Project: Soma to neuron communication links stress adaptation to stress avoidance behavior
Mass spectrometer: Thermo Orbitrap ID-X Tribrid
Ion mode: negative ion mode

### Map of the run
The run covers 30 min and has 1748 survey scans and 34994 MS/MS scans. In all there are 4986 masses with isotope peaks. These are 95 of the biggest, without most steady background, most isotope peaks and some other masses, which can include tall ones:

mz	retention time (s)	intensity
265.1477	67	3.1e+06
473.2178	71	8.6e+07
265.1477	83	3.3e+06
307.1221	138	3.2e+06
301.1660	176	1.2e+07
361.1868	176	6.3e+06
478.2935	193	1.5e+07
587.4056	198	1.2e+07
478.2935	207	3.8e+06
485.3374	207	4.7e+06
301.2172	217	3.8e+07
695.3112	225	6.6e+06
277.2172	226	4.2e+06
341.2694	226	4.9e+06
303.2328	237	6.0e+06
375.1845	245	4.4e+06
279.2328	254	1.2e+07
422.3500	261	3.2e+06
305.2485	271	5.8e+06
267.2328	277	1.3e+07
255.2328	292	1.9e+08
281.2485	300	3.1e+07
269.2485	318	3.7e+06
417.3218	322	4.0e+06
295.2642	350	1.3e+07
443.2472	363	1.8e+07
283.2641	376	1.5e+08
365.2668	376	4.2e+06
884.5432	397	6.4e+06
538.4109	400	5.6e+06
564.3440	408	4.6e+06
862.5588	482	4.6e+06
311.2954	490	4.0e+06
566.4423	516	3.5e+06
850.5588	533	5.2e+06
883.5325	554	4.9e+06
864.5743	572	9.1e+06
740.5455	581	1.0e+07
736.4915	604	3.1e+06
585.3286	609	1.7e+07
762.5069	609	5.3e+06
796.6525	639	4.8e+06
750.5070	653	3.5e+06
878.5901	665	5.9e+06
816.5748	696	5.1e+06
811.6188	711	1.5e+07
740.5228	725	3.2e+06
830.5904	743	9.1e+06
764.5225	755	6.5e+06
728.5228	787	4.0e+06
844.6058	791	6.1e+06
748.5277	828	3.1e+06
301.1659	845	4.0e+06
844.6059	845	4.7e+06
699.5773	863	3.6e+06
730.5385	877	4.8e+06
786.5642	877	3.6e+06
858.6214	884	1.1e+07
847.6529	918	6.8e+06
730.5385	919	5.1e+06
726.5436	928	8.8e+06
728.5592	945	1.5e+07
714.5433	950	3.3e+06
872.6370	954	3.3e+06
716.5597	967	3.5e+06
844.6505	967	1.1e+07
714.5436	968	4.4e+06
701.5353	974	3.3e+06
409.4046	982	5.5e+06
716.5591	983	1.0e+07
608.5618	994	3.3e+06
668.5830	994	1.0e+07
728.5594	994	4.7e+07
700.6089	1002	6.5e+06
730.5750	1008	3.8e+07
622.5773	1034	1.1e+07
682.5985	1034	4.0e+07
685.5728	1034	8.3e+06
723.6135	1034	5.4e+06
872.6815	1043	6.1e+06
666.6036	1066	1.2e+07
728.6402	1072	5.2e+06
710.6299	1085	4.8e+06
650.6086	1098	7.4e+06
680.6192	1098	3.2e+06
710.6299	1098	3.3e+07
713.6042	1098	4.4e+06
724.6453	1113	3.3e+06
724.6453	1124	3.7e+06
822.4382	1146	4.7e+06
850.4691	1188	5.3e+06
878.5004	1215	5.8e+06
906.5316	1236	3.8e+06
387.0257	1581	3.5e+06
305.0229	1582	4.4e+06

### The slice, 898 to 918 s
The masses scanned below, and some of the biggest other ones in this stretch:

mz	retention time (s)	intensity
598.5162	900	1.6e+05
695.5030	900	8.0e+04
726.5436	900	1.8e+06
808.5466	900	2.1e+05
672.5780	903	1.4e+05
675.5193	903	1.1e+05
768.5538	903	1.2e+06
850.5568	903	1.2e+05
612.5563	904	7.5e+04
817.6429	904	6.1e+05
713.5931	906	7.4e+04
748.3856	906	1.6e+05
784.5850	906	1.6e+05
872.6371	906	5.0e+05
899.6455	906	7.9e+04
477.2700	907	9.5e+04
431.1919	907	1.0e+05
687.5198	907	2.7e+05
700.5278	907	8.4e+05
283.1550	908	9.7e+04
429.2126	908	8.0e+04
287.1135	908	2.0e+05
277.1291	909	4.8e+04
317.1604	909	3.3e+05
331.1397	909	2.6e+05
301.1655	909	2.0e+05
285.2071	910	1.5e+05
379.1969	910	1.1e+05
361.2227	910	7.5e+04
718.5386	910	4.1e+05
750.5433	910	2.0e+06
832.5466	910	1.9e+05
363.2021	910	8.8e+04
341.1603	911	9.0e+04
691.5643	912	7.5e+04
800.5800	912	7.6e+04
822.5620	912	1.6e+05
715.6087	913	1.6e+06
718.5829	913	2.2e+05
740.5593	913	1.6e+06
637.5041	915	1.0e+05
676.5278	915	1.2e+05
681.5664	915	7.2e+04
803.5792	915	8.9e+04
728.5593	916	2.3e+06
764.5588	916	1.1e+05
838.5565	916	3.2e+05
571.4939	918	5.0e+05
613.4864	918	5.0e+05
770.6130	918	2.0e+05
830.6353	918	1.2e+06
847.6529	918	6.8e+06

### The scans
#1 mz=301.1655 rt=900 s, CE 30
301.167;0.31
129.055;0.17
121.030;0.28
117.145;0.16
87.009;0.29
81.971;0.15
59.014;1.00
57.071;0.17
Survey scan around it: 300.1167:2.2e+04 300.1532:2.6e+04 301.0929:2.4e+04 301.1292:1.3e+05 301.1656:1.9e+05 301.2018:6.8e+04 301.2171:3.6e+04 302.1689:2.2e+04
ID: Ion formula C15H25O6-; adduct and structure open.
Assigned peaks:
- m/z 301.167 precursor
- m/z 121.030 C7H5O2-
- m/z 87.009 C3H3O3-
- m/z 59.014 C2H3O2-
- m/z 57.071 C4H9-

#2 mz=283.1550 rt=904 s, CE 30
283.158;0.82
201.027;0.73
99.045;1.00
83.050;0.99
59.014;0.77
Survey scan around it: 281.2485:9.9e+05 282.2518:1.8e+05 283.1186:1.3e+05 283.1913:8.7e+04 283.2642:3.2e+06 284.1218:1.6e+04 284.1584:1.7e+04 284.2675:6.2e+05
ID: Ion formula C15H23O5-; adduct and structure open. This scan alone may not settle the call. The spectrum may be mixed.
Assigned peaks:
- m/z 283.158 precursor
- m/z 99.045 C5H7O2-
- m/z 83.050 C5H7O-
- m/z 59.014 C2H3O2-

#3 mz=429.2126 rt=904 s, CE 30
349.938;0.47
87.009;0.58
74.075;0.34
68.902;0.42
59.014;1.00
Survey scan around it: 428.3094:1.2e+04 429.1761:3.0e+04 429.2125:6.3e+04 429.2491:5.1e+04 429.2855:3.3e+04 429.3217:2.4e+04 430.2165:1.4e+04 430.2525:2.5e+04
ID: Best ion formula, uncertain: C21H33O9-. The spectrum may be mixed.
Assigned peaks:
- m/z 87.009 C3H3O3-
- m/z 59.014 C2H3O2-

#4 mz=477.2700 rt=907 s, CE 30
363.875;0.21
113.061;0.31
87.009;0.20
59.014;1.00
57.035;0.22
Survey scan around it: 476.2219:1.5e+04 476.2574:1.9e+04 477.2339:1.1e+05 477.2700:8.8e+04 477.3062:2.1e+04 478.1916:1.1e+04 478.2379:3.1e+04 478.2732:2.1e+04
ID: Best ion formula, uncertain: C23H41O10-. Another ion of the same compound would help confirm this. The spectrum may be mixed.
Assigned peaks:
- m/z 113.061 C6H9O2-
- m/z 87.009 C3H3O3-
- m/z 59.014 C2H3O2-
- m/z 57.035 C3H5O-

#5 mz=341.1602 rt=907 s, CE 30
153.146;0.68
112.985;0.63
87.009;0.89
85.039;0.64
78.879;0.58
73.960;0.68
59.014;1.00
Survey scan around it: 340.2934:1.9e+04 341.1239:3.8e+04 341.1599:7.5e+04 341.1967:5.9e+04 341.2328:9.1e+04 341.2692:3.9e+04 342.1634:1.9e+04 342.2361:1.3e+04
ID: Best ion formula, uncertain: C17H25O7-. The spectrum may be mixed.

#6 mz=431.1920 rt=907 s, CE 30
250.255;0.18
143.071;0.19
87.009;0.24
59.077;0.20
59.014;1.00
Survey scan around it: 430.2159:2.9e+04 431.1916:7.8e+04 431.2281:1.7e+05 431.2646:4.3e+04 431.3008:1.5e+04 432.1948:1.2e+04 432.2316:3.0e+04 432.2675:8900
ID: Ion formula C20H31O10-; adduct and structure open. This scan alone may not settle the call. The spectrum may be mixed.
Assigned peaks:
- m/z 143.071 C7H11O3-
- m/z 87.009 C3H3O3-
- m/z 59.014 C2H3O2-

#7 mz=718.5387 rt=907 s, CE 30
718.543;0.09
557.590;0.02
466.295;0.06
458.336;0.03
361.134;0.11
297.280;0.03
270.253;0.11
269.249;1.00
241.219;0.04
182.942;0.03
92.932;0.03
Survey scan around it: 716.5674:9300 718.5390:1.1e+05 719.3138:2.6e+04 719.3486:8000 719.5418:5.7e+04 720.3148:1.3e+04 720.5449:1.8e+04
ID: Tentatively the lipid PE 34:0 (C39H78NO8P, [M-H]-). This scan alone may not settle the call.
Assigned peaks:
- m/z 718.543 precursor
- m/z 466.295 C22H45NO7P-
- m/z 269.249 C17H33O2-

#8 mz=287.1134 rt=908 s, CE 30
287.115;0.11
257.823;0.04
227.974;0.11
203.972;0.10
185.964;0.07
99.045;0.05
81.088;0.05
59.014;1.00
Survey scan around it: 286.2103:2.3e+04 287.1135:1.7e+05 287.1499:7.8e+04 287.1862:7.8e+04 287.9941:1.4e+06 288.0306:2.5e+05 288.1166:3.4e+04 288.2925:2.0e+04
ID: Best ion formula, uncertain: C13H19O7-. The spectrum may be mixed.
Assigned peaks:
- m/z 287.115 precursor
- m/z 99.045 C5H7O2-
- m/z 59.014 C2H3O2-

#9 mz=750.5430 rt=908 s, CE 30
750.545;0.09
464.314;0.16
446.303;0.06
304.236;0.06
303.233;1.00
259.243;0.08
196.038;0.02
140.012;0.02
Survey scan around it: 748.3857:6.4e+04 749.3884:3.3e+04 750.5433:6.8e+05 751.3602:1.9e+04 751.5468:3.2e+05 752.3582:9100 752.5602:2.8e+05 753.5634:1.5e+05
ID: Ion formula C43H77NO7P-; adduct and structure open.
Assigned peaks:
- m/z 750.545 precursor
- m/z 464.314 C23H47NO6P-
- m/z 446.303 C23H45NO5P-
- m/z 303.233 C20H31O2-
- m/z 259.243 C19H31-

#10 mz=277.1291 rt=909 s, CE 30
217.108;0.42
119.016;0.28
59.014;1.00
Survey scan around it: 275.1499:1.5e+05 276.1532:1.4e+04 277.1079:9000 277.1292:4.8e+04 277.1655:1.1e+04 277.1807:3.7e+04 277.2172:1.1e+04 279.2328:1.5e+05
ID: Ion formula C12H21O7-; adduct and structure open.
Assigned peaks:
- m/z 217.108 C10H17O5- (loss of C2H4O2)
- m/z 59.014 C2H3O2-

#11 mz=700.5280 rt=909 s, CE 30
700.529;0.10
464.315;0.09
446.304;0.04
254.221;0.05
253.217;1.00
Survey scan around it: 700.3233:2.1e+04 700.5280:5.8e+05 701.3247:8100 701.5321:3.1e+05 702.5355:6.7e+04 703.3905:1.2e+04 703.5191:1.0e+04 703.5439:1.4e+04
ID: Likely formula C39H76NO7P ([M-H]-, ion C39H75NO7P-).
Assigned peaks:
- m/z 700.529 precursor
- m/z 464.315 C23H47NO6P-
- m/z 446.304 C23H45NO5P-
- m/z 253.217 C16H29O2-

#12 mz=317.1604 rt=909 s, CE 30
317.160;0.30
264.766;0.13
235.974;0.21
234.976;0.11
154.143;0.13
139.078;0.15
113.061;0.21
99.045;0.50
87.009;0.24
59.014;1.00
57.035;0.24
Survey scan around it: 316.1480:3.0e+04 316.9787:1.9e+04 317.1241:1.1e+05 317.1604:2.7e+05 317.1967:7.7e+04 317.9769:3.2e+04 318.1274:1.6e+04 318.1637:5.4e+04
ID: Best ion formula, uncertain: C15H25O7-.
Assigned peaks:
- m/z 317.160 precursor
- m/z 113.061 C6H9O2-
- m/z 99.045 C5H7O2-
- m/z 87.009 C3H3O3-
- m/z 59.014 C2H3O2-
- m/z 57.035 C3H5O-

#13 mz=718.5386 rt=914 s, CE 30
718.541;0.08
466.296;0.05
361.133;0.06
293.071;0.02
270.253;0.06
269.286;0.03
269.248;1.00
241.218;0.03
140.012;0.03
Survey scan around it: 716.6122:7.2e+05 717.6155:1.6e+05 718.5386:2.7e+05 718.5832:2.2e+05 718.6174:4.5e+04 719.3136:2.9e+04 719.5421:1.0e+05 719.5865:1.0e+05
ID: Likely formula C39H78NO8P ([M-H]-, ion C39H77NO8P-). Class: Glycerophospholipids.
Assigned peaks:
- m/z 718.541 precursor
- m/z 269.248 C17H33O2-

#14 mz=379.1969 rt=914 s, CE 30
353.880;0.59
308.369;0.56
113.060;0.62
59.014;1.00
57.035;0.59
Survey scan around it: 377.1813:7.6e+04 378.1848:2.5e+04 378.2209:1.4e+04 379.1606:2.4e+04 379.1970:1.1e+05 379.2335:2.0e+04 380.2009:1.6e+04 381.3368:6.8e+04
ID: Ion formula C17H31O9-; adduct and structure open.
Assigned peaks:
- m/z 113.060 C6H9O2-
- m/z 59.014 C2H3O2-
- m/z 57.035 C3H5O-

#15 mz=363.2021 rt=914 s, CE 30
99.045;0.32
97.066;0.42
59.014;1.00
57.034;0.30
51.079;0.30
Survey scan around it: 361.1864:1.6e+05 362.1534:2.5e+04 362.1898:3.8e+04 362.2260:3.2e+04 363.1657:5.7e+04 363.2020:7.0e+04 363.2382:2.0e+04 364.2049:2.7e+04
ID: Ion formula C17H31O8-; adduct and structure open.
Assigned peaks:
- m/z 99.045 C5H7O2-
- m/z 97.066 C6H9O-
- m/z 59.014 C2H3O2-
- m/z 57.034 C3H5O-

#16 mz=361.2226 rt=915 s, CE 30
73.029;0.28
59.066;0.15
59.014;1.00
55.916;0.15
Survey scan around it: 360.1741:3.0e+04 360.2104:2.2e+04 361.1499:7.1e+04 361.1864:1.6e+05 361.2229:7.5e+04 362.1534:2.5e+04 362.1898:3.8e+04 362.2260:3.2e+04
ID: Ion formula C18H33O7-; adduct and structure open.
Assigned peaks:
- m/z 73.029 C3H5O2-
- m/z 59.014 C2H3O2-

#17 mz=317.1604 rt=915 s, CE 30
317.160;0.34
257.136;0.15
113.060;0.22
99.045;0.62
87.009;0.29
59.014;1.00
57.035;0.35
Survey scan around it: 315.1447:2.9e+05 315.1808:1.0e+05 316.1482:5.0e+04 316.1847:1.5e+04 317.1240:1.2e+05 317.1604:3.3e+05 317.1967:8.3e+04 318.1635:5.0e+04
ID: Ion formula C15H25O7-; adduct and structure open.
Assigned peaks:
- m/z 317.160 precursor
- m/z 113.060 C6H9O2-
- m/z 99.045 C5H7O2-
- m/z 87.009 C3H3O3-
- m/z 59.014 C2H3O2-
- m/z 57.035 C3H5O-

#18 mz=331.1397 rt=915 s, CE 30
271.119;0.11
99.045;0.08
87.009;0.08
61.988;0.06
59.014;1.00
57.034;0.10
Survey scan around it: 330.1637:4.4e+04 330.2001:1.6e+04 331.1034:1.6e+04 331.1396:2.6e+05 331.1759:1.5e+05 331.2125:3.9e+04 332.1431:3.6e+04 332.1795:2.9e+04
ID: Ion formula C15H23O8-; adduct and structure open.
Assigned peaks:
- m/z 271.119 C13H19O6- (loss of C2H4O2)
- m/z 99.045 C5H7O2-
- m/z 87.009 C3H3O3-
- m/z 59.014 C2H3O2-
- m/z 57.034 C3H5O-

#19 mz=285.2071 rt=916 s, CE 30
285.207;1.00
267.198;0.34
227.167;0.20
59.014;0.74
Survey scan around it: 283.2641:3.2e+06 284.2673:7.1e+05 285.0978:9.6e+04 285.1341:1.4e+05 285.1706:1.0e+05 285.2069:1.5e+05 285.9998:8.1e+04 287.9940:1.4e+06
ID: Ion formula C16H29O4-; adduct and structure open.
Assigned peaks:
- m/z 285.207 precursor
- m/z 59.014 C2H3O2-

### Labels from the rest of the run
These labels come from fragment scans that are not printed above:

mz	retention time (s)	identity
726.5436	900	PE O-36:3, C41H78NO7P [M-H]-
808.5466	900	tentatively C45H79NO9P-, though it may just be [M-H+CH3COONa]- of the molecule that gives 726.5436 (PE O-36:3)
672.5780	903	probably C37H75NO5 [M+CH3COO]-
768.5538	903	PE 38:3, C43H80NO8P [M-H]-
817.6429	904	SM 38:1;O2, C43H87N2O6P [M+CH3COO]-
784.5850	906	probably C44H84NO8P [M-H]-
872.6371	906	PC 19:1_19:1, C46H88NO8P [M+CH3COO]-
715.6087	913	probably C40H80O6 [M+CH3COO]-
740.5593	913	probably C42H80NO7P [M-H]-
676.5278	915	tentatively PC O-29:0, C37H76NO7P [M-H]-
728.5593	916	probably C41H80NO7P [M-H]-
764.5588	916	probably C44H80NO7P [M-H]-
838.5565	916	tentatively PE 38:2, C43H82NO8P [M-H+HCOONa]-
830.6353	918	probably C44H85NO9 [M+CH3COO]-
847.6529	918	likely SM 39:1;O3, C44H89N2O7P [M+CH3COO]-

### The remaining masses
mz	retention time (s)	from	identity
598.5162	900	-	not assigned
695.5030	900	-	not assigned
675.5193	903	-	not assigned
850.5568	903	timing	probably [M-H+CH3COONa]- of the molecule that gives 768.5538 (PE 38:3)
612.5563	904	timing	probably [M-H]- of the molecule that gives 672.5780 (C37H75NO5)
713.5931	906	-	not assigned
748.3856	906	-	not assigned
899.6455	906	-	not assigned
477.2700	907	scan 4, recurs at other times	tentatively C23H41O10- (the spectrum may be mixed) (perhaps background, or a peak's tail)
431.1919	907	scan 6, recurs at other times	probably C20H31O10- (the spectrum may be mixed) (perhaps background, or a peak's tail)
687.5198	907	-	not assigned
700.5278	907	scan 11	probably C39H76NO7P [M-H]-
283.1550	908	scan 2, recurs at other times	probably C15H23O5- (the spectrum may be mixed) (perhaps background, or a peak's tail)
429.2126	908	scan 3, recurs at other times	tentatively C21H33O9- (the spectrum may be mixed) (perhaps background, or a peak's tail)
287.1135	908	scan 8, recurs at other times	tentatively C13H19O7- (the spectrum may be mixed) (perhaps background, or a peak's tail)
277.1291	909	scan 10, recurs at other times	C12H21O7- (perhaps background, or a peak's tail)
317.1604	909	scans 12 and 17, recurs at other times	tentatively C15H25O7- (perhaps background, or a peak's tail)
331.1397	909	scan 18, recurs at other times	C15H23O8- (perhaps background, or a peak's tail)
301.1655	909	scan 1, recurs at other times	C15H25O6- (perhaps background, or a peak's tail)
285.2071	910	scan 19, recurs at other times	C16H29O4- (perhaps background, or a peak's tail)
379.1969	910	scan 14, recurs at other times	C17H31O9- (perhaps background, or a peak's tail)
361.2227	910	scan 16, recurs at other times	C18H33O7- (perhaps background, or a peak's tail)
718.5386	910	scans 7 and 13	tentatively PE 34:0, C39H78NO8P [M-H]-
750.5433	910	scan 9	C43H77NO7P-
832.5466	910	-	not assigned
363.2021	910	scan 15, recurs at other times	C17H31O8- (perhaps background, or a peak's tail)
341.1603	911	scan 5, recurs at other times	tentatively C17H25O7- (the spectrum may be mixed) (perhaps background, or a peak's tail)
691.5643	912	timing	probably [M+Cl]- of the molecule that gives 715.6087 (C40H80O6)
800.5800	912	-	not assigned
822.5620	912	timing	probably [M-H+CH3COONa]- of the molecule that gives 740.5593 (C42H80NO7P)
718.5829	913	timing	probably [M+NO3]- of the molecule that gives 715.6087 (C40H80O6)
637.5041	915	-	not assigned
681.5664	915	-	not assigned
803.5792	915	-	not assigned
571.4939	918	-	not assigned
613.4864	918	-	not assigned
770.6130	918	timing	probably [M-H]- of the molecule that gives 830.6353 (C44H85NO9)

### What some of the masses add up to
- At 903 s, 2 masses probably come from one molecule, PE 38:3 (C43H80NO8P): 768.5538 [M-H]- and 850.5568 [M-H+CH3COONa]-.
- At 903 s, 2 masses probably come from one molecule, C37H75NO5: 672.5780 [M+CH3COO]- and 612.5563 [M-H]-.
- At 913 s, 2 masses probably come from one molecule, C42H80NO7P: 740.5593 [M-H]- and 822.5620 [M-H+CH3COONa]-.
- At 913 s, 3 masses probably come from one molecule, C40H80O6: 715.6087 [M+CH3COO]-, 691.5643 [M+Cl]- and 718.5829 [M+NO3]-.
- At 918 s, 2 masses probably come from one molecule, C44H85NO9: 830.6353 [M+CH3COO]- and 770.6130 [M-H]-.